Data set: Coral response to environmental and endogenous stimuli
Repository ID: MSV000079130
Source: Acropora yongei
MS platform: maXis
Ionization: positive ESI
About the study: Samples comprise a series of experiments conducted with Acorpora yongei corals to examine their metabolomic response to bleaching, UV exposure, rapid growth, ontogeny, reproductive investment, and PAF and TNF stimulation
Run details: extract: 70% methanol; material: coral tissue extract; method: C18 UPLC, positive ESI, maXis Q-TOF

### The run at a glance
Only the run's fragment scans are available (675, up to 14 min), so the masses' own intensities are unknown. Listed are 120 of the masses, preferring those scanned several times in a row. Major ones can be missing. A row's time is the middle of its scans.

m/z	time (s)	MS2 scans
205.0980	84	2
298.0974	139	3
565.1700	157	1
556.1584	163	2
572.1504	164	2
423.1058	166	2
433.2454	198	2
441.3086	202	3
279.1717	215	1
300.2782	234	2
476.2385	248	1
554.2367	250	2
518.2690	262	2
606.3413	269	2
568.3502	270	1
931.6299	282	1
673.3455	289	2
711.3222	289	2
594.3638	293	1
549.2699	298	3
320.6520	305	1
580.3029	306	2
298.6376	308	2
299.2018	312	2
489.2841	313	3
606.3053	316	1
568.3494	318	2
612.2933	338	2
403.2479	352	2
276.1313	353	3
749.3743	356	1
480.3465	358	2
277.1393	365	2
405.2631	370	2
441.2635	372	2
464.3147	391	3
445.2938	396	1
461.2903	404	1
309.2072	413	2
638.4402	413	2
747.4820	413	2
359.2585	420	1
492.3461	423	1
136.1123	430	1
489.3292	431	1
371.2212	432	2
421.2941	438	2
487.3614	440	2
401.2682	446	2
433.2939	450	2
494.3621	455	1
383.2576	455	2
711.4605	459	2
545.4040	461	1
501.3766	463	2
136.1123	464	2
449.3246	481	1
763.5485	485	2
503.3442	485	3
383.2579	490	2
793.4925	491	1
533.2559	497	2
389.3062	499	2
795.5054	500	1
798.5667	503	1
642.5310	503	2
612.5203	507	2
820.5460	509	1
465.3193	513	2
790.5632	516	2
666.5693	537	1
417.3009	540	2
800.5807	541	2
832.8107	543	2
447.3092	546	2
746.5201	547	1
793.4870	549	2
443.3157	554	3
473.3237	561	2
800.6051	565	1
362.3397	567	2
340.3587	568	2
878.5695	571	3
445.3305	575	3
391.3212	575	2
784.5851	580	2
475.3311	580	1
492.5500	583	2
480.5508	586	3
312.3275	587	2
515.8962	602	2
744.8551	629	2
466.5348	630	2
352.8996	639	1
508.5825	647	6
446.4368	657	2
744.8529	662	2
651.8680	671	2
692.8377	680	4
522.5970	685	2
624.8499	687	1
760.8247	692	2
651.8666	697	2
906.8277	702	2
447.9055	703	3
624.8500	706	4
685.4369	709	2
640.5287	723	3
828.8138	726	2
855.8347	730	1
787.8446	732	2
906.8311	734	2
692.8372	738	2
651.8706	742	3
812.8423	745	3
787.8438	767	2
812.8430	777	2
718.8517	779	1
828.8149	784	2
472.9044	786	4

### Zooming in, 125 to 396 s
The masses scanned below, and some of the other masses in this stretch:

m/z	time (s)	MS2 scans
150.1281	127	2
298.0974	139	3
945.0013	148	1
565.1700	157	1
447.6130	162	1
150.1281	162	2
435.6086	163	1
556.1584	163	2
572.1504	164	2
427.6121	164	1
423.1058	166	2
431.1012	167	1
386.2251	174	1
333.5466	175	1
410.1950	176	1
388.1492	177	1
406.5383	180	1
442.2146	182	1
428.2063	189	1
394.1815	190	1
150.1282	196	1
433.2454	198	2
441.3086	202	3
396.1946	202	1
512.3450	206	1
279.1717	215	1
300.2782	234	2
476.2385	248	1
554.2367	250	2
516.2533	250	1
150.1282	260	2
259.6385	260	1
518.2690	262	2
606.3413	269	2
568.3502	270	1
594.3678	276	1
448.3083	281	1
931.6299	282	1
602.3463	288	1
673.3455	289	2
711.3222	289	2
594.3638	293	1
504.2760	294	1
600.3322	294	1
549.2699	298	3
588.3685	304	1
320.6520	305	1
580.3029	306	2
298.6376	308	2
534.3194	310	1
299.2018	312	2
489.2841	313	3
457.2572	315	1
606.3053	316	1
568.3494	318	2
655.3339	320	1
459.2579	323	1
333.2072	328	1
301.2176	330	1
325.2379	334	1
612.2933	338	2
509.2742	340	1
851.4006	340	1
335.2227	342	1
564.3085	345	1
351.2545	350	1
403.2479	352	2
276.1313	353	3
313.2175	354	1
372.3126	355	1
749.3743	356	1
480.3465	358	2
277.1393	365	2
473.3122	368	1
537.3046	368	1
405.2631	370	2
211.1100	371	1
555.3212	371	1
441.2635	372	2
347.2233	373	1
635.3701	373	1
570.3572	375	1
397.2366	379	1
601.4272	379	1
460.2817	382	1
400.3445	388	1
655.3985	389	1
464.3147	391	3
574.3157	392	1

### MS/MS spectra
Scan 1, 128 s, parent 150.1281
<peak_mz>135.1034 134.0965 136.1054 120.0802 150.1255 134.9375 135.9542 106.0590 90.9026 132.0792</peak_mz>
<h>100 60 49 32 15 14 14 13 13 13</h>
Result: The ion is C10H16N+. A better scan would help confirm this.
Assigned peaks:
- 120.0802: C8H10N+
- 134.0965: C9H12N+

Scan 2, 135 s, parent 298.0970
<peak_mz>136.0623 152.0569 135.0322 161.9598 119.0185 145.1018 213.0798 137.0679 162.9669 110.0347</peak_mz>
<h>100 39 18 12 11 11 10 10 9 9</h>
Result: [M+H]+ of C11H15N5O3S; a weak lead is 5'-methylthioadenosine, CSCC1OC(n2cnc3c(N)ncnc32)C(O)C1O or something close to it.
Possible structures for C11H15N5O3S [M+H]+ (probability):
- 5'-methylthioadenosine, CSCC1OC(n2cnc3c(N)ncnc32)C(O)C1O: 0.39
- CSC1C(O)C(CO)OC1n1cnc2c(N)ncnc21: 0.05
- other: 0.56
Assigned peaks:
- 110.0347: C4H4N3O+
- 136.0623: C5H6N5+
- 152.0569: C5H6N5O+
- 213.0798: C8H13N4OS+

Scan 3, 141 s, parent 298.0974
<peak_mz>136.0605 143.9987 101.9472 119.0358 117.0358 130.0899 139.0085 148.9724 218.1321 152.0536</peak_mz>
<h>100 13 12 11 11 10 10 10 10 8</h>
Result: C11H16N5O3S+; most likely C11H15N5O3S as [M+H]+. No structure assigned.
Assigned peaks:
- 117.0358: C5H9OS+
- 119.0358: C5H3N4+
- 136.0605: C5H6N5+
- 152.0536: C8H10NS+

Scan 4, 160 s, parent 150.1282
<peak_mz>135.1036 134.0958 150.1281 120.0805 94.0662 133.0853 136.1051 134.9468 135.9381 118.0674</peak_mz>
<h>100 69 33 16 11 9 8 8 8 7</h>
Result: Ion formula probably C10H16N+. A better scan would help confirm this.
Assigned peaks:
- 94.0662: C6H8N+
- 120.0805: C8H10N+
- 134.0958: C9H12N+
- 150.1281: C10H16N+ (precursor)

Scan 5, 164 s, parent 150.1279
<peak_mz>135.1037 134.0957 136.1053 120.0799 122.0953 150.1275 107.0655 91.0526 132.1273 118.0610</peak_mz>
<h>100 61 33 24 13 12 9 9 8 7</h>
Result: Ion formula probably C10H16N+.
Assigned peaks:
- 91.0526: C7H7+
- 120.0799: C8H10N+
- 122.0953: C8H12N+
- 134.0957: C9H12N+
- 150.1275: C10H16N+ (precursor)

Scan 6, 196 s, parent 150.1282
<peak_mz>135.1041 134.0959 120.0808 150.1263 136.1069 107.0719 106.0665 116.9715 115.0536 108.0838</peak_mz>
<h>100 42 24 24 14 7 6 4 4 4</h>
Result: The ion is C10H16N+. Likely class: Pyridines and derivatives. A better scan would help confirm this.
Assigned peaks:
- 106.0665: C7H8N+
- 120.0808: C8H10N+
- 134.0959: C9H12N+
- 150.1263: C10H16N+ (precursor)

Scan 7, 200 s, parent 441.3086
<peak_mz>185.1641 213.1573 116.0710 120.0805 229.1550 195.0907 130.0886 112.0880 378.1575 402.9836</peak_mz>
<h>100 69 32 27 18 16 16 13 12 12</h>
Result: C22H41N4O5+; most likely C22H40N4O5 as [M+H]+. No structure assigned. A better scan would help confirm this.
Assigned peaks:
- 112.0880: C5H10N3+
- 116.0710: C5H10NO2+
- 120.0805: C8H10N+
- 185.1641: C10H21N2O+
- 195.0907: C13H11N2+
- 213.1573: C11H21N2O2+
- 229.1550: C11H21N2O3+

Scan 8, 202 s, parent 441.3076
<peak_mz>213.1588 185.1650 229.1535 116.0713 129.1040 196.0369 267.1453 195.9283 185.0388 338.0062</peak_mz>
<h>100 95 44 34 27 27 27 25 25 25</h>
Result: C22H41N4O5+; most likely C22H40N4O5 as [M+H]+. No structure assigned. A better scan would help confirm this.
Assigned peaks:
- 116.0713: C5H10NO2+
- 129.1040: C6H13N2O+
- 185.1650: C10H21N2O+
- 213.1588: C11H21N2O2+
- 229.1535: C11H21N2O3+
- 267.1453: C12H19N4O3+

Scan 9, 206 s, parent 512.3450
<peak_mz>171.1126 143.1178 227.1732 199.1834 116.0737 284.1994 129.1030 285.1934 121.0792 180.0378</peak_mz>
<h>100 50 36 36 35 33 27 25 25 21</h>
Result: C25H46N5O6+; most likely C25H45N5O6 as [M+H]+. No structure assigned. A better scan would help confirm this.
Assigned peaks:
- 129.1030: C6H13N2O+
- 143.1178: C7H15N2O+
- 171.1126: C8H15N2O2+
- 227.1732: C12H23N2O2+
- 284.1994: C14H26N3O3+
- 285.1934: C13H25N4O3+

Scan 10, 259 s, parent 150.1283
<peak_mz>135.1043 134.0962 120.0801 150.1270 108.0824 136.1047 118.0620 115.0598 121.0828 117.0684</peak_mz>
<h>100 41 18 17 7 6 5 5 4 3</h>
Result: The ion is C10H16N+. A better scan would help confirm this.
Assigned peaks:
- 108.0824: C7H10N+
- 120.0801: C8H10N+
- 134.0962: C9H12N+
- 150.1270: C10H16N+ (precursor)

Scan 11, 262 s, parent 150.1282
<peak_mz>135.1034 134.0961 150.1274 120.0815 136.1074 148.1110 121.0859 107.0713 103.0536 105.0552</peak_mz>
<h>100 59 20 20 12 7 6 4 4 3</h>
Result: The ion is C10H16N+. Likely class: Pyridines and derivatives. A better scan would help confirm this.
Assigned peaks:
- 120.0815: C8H10N+
- 134.0961: C9H12N+
- 150.1274: C10H16N+ (precursor)

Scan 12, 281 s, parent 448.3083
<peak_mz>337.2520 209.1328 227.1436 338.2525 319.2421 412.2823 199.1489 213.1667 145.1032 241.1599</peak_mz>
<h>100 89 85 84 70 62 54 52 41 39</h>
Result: [M+H-H2O]+ of C26H43NO6; best candidate, uncertain: glycocholic acid, CC(CCC(=O)NCC(=O)O)C1CCC2C3C(O)CC4CC(O)CCC4(C)C3CC(O)C12C. Likely class: Steroids and steroid derivatives.
Possible structures for C26H43NO6 [M+H-H2O]+ (probability):
- glycocholic acid, CC(CCC(=O)NCC(=O)O)C1CCC2C3C(O)CC4CC(O)CCC4(C)C3CC(O)C12C: 0.66
- CC(CCC(=O)NCC(=O)O)C1CCC2C3(O)CCC4CC(O)CCC4(C)C3CC(O)C12C: 0.03
- other: 0.31
Assigned peaks:
- 199.1489: C15H19+
- 209.1328: C16H17+
- 227.1436: C16H19O+
- 241.1599: C17H21O+
- 319.2421: C24H31+
- 337.2520: C24H33O+
- 412.2823: C26H38NO3+

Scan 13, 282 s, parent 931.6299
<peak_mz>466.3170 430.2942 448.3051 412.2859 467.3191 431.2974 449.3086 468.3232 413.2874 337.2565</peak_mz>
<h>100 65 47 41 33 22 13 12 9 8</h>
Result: Comes out with scan 12, and together they fit one molecule, C26H43NO6, as [M+H-H2O]+ there and [2M+H]+ here. So this ion is probably C52H87N2O12+.
Assigned peaks:
- 430.2942: C26H40NO4+
- 448.3051: C26H42NO5+
- 466.3170: C26H44NO6+

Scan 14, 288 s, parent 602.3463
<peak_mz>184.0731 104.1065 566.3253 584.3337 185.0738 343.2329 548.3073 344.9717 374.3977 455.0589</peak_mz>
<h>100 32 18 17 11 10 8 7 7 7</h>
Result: Ion formula probably C30H53NO9P+.
Assigned peaks:
- 104.1065: C5H14NO+
- 184.0731: C5H15NO4P+
- 548.3073: C30H47NO6P+
- 566.3253: C30H49NO7P+
- 584.3337: C30H51NO8P+

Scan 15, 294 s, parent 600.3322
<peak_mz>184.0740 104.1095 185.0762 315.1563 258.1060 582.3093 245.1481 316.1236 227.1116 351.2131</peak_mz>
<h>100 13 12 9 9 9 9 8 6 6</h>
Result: Ion formula probably C30H51NO9P+. Likely class: Glycerophospholipids.
Assigned peaks:
- 351.2131: C20H31O5+

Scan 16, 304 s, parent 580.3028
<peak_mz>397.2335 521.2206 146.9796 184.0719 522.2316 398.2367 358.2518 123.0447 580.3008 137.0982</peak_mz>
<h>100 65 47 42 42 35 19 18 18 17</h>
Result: A weak lead: PC 20:4, C28H48NO8P, [M+Na]+.
Assigned peaks:
- 123.0447: C7H7O2+
- 580.3008: C28H48NNaO8P+ (precursor)

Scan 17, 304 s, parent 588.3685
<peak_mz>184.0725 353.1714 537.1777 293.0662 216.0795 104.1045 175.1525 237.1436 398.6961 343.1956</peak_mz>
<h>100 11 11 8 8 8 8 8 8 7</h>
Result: A weak lead: PC 22:3, C30H54NO8P, [M+H]+.
Assigned peaks:
- 184.0725: C5H15NO4P+
- 353.1714: C15H30O7P+

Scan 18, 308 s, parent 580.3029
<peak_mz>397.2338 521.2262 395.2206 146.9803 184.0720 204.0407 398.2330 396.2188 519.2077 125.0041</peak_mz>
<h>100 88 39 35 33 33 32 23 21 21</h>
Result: A weak lead: PC 20:4, C28H48NO8P, [M+Na]+.
Assigned peaks:
- 146.9803: C2H5NaO4P+
- 521.2262: C25H39NaO8P+

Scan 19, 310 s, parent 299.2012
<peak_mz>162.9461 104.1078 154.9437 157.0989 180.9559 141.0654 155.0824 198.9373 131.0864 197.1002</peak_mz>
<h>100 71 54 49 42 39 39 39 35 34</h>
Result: The ion is C20H27O2+. A better scan would help confirm this. Some main peaks are unassigned, so the spectrum may be mixed.

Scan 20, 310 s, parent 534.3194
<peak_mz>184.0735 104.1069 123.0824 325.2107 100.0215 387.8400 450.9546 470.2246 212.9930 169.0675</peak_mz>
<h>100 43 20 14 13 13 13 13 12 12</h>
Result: Ion formula probably C26H49NO8P+.
Assigned peaks:
- 104.1069: C5H14NO+
- 212.9930: C8H6O5P+
- 325.2107: C15H34O5P+

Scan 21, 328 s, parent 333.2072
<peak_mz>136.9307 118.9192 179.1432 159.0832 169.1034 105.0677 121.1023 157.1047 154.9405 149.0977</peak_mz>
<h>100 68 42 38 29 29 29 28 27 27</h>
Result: Ion formula probably C20H29O4+. Some main peaks are unassigned, so the spectrum may be mixed.

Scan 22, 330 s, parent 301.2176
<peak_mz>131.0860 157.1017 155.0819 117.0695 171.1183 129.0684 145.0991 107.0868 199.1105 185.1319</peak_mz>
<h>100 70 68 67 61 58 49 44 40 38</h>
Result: The ion is C20H29O2+. Some main peaks are unassigned, so the spectrum may be mixed.

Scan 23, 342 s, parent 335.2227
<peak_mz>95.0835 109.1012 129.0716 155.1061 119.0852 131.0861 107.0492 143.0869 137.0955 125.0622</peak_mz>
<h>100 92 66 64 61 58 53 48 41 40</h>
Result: C20H31O4+; most likely C20H30O4 as [M+H]+. No structure assigned.
Assigned peaks:
- 107.0492: C7H7O+
- 109.1012: C8H13+
- 119.0852: C9H11+
- 129.0716: C10H9+
- 131.0861: C10H11+
- 137.0955: C9H13O+
- 143.0869: C11H11+
- 155.1061: C9H15O2+

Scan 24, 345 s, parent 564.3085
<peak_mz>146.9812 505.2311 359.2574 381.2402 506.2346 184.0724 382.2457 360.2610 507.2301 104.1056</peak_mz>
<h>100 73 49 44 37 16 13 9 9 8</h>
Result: Likely the lipid LPC 20:5 (C28H48NO7P, [M+Na]+).
Assigned peaks:
- 104.1056: C5H14NO+
- 146.9812: C2H5NaO4P+
- 505.2311: C25H39NaO7P+

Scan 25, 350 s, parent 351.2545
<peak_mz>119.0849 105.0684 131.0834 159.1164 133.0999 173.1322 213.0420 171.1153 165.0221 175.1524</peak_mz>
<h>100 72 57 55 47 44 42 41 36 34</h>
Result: Ion formula probably C21H35O4+.
Assigned peaks:
- 105.0684: C8H9+
- 119.0849: C9H11+
- 133.0999: C10H13+
- 159.1164: C12H15+
- 171.1153: C13H15+
- 173.1322: C13H17+

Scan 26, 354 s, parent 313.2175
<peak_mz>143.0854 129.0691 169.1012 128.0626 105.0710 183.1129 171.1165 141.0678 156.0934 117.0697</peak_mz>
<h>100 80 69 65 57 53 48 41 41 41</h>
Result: The ion is C21H29O2+.
Assigned peaks:
- 105.0710: C8H9+
- 117.0697: C9H9+
- 129.0691: C10H9+
- 143.0854: C11H11+
- 169.1012: C13H13+
- 171.1165: C13H15+

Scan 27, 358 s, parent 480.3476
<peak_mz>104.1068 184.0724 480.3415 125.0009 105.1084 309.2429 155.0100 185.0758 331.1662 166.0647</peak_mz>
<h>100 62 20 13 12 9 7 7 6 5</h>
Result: C24H51NO6P+; most likely C24H50NO6P as [M+H]+. No structure assigned. Likely class: Glycerophospholipids.
Assigned peaks:
- 104.1068: C5H14NO+
- 125.0009: C2H6O4P+
- 155.0100: C3H8O5P+
- 184.0724: C5H15NO4P+
- 480.3415: C24H51NO6P+ (precursor)

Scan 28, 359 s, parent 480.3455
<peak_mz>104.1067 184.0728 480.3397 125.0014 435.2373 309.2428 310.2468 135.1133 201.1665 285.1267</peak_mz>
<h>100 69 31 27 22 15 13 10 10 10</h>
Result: C24H51NO6P+; most likely C24H50NO6P as [M+H]+. No structure assigned. Likely class: Glycerophospholipids.
Assigned peaks:
- 104.1067: C5H14NO+
- 125.0014: C2H6O4P+
- 184.0728: C5H15NO4P+
- 310.2468: C15H37NO3P+
- 480.3397: C24H51NO6P+ (precursor)

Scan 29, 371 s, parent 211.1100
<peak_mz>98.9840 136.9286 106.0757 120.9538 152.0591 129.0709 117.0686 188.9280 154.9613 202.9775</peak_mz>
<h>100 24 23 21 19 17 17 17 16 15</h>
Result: Ion formula probably C8H20O4P+. A better scan would help confirm this. Some main peaks are unassigned, so the spectrum may be mixed.

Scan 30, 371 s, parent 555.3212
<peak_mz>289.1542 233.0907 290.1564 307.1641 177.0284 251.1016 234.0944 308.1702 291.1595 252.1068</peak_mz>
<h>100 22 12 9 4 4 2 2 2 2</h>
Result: The ion is C24H54NaO8P2+. Likely class: Organic phosphoric acids and derivatives.
Assigned peaks:
- 177.0284: C4H11NaO4P+
- 233.0907: C8H19NaO4P+

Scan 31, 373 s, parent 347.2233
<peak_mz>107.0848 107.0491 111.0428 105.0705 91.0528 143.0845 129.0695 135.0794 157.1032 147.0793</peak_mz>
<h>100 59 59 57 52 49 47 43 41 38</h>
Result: C21H31O4+; most likely C21H30O4 as [M+H]+. No structure assigned.
Possible structures for C21H30O4 [M+H]+ (probability):
- formebolone m, CC12C=C(CO)C(=O)C=C1CCC1C2C(O)CC2(C)C1CCC2(C)O: 0.22
- other: 0.78
Assigned peaks:
- 91.0528: C7H7+
- 105.0705: C8H9+
- 107.0491: C7H7O+
- 107.0848: C8H11+
- 111.0428: C6H7O2+
- 129.0695: C10H9+
- 135.0794: C9H11O+
- 143.0845: C11H11+
- 147.0793: C10H11O+

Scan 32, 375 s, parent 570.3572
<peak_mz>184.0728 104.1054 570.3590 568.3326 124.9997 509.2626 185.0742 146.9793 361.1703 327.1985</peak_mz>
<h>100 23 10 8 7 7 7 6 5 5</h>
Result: C30H53NO7P+; most likely C30H52NO7P as [M+H]+. No structure assigned.
Assigned peaks:
- 104.1054: C5H14NO+
- 124.9997: C2H6O4P+
- 184.0728: C5H15NO4P+
- 570.3590: C30H53NO7P+ (precursor)

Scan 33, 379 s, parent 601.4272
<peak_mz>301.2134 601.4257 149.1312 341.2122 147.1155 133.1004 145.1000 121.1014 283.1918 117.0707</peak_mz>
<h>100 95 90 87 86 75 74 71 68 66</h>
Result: Ion formula probably C40H57O4+. Another ion of the same compound would help confirm this.
Assigned peaks:
- 117.0707: C9H9+
- 121.1014: C9H13+
- 133.1004: C10H13+
- 145.1000: C11H13+
- 147.1155: C11H15+
- 149.1312: C11H17+
- 283.1918: C16H27O4+
- 301.2134: C20H29O2+
- 341.2122: C22H29O3+
- 601.4257: C40H57O4+ (precursor)

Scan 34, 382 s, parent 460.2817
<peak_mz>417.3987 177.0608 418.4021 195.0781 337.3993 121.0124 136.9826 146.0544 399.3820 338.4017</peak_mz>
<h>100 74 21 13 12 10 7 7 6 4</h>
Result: Ion formula probably C21H44NNaO6P+. A better scan would help confirm this. Some main peaks are unassigned, so the spectrum may be mixed.

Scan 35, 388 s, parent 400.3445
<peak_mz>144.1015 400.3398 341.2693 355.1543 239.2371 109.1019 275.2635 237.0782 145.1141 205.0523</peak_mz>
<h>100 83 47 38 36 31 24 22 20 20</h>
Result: Ion formula probably C23H46NO4+. Some main peaks are unassigned, so the spectrum may be mixed.

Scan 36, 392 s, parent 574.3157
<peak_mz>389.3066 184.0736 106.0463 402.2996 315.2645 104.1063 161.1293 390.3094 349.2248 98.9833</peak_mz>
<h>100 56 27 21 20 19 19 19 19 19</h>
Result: Ion formula probably C28H49NO9P+.
Assigned peaks:
- 98.9833: H4O4P+
- 104.1063: C5H14NO+
- 315.2645: C22H35O+
- 389.3066: C25H41O3+
- 402.2996: C25H40NO3+

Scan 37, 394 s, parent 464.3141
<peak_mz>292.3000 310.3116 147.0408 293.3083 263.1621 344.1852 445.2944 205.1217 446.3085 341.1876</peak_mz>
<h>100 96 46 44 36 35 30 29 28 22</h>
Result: Ion formula probably C23H47NO6P+. A better scan would help confirm this.
Assigned peaks:
- 205.1217: C13H17O2+
- 292.3000: C20H38N+
- 310.3116: C20H40NO+

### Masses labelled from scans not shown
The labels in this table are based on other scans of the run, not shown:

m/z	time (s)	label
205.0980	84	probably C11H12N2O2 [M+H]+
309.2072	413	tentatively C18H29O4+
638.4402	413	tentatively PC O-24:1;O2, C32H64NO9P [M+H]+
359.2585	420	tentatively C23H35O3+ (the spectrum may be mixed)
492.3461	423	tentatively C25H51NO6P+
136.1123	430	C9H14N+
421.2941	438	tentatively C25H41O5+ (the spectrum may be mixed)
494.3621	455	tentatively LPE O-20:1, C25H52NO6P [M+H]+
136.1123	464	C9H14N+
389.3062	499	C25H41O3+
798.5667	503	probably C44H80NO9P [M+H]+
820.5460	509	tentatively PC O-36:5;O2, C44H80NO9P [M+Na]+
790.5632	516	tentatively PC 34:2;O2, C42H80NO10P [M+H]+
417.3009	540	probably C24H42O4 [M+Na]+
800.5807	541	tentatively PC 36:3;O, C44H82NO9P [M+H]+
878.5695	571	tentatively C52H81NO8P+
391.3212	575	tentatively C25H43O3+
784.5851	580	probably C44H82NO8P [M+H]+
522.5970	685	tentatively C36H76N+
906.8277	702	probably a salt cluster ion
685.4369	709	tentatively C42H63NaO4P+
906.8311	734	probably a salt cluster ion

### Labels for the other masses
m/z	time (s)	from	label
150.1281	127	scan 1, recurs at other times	probably C10H16N+ (perhaps background, or a peak's tail)
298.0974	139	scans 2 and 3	tentatively 5'-methylthioadenosine or an isomer, C11H15N5O3S [M+H]+
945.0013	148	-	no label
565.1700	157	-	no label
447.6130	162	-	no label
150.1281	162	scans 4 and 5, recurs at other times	tentatively C10H16N+ (perhaps background, or a peak's tail)
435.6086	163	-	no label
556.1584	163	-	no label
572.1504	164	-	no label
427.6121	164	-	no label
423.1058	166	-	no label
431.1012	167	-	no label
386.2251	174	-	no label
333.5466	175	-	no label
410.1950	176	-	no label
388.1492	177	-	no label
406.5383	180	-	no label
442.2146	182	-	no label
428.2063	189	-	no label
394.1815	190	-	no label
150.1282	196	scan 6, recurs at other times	probably C10H16N+ (perhaps background, or a peak's tail)
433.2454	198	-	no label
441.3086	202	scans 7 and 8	probably C22H40N4O5 [M+H]+
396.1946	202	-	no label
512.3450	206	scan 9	probably C25H45N5O6 [M+H]+
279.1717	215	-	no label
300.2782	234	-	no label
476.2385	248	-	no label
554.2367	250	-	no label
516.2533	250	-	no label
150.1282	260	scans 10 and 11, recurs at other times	probably C10H16N+ (perhaps background, or a peak's tail)
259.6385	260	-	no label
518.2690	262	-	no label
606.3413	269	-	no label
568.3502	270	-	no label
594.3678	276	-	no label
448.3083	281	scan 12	tentatively glycocholic acid, C26H43NO6 [M+H-H2O]+
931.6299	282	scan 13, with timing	probably [2M+H]+ of the molecule that gives 448.3083 (tentatively glycocholic acid)
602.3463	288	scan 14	tentatively C30H53NO9P+
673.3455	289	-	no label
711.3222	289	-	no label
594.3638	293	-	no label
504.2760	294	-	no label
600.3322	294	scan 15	tentatively C30H51NO9P+
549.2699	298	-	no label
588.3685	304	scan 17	tentatively PC 22:3, C30H54NO8P [M+H]+
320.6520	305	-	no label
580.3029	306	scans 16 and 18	tentatively PC 20:4, C28H48NO8P [M+Na]+
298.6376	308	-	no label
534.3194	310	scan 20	tentatively C26H49NO8P+
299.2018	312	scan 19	probably C20H27O2+ (the spectrum may be mixed)
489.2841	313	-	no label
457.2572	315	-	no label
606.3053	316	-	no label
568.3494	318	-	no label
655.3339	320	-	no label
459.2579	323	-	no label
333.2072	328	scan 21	tentatively C20H29O4+ (the spectrum may be mixed)
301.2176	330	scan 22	probably C20H29O2+ (the spectrum may be mixed)
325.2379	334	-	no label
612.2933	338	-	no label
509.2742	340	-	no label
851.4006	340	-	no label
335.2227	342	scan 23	probably C20H30O4 [M+H]+
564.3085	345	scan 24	likely LPC 20:5, C28H48NO7P [M+Na]+
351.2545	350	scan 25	tentatively C21H35O4+
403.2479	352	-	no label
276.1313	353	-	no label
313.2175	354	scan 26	C21H29O2+
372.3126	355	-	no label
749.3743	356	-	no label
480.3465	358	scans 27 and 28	probably C24H50NO6P [M+H]+
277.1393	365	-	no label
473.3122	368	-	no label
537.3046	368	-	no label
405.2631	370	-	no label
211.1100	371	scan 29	tentatively C8H20O4P+ (the spectrum may be mixed)
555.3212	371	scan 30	C24H54NaO8P2+
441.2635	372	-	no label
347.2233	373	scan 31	probably C21H30O4 [M+H]+
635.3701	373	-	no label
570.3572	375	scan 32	probably C30H52NO7P [M+H]+
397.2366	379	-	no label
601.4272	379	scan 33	tentatively C40H57O4+
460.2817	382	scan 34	tentatively C21H44NNaO6P+ (the spectrum may be mixed)
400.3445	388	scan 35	tentatively C23H46NO4+ (the spectrum may be mixed)
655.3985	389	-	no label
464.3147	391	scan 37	tentatively C23H47NO6P+
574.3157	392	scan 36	tentatively C28H49NO9P+
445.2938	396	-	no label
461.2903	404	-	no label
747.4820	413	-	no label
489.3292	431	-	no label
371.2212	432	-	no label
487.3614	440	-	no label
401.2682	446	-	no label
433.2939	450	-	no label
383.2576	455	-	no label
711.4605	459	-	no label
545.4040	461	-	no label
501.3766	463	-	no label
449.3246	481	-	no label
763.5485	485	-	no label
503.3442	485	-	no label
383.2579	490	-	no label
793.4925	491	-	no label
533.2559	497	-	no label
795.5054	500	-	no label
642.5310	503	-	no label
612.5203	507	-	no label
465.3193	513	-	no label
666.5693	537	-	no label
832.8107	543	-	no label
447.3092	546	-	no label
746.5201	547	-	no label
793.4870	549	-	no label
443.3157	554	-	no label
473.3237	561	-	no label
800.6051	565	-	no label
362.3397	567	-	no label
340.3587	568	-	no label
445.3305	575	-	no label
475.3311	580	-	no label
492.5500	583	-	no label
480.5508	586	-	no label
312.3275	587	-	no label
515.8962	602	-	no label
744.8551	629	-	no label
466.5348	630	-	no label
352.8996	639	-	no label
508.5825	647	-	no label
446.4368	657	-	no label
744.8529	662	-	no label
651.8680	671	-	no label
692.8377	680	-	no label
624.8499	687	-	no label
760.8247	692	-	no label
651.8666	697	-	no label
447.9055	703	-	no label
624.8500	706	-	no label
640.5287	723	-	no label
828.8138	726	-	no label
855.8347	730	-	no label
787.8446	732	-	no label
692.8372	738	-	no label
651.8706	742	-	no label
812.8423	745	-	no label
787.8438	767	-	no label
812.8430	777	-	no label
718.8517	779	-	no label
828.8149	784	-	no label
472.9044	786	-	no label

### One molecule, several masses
- At 281 s, 2 masses probably come from one molecule, tentatively glycocholic acid (C26H43NO6): 448.3083 [M+H-H2O]+ and 931.6299 [2M+H]+.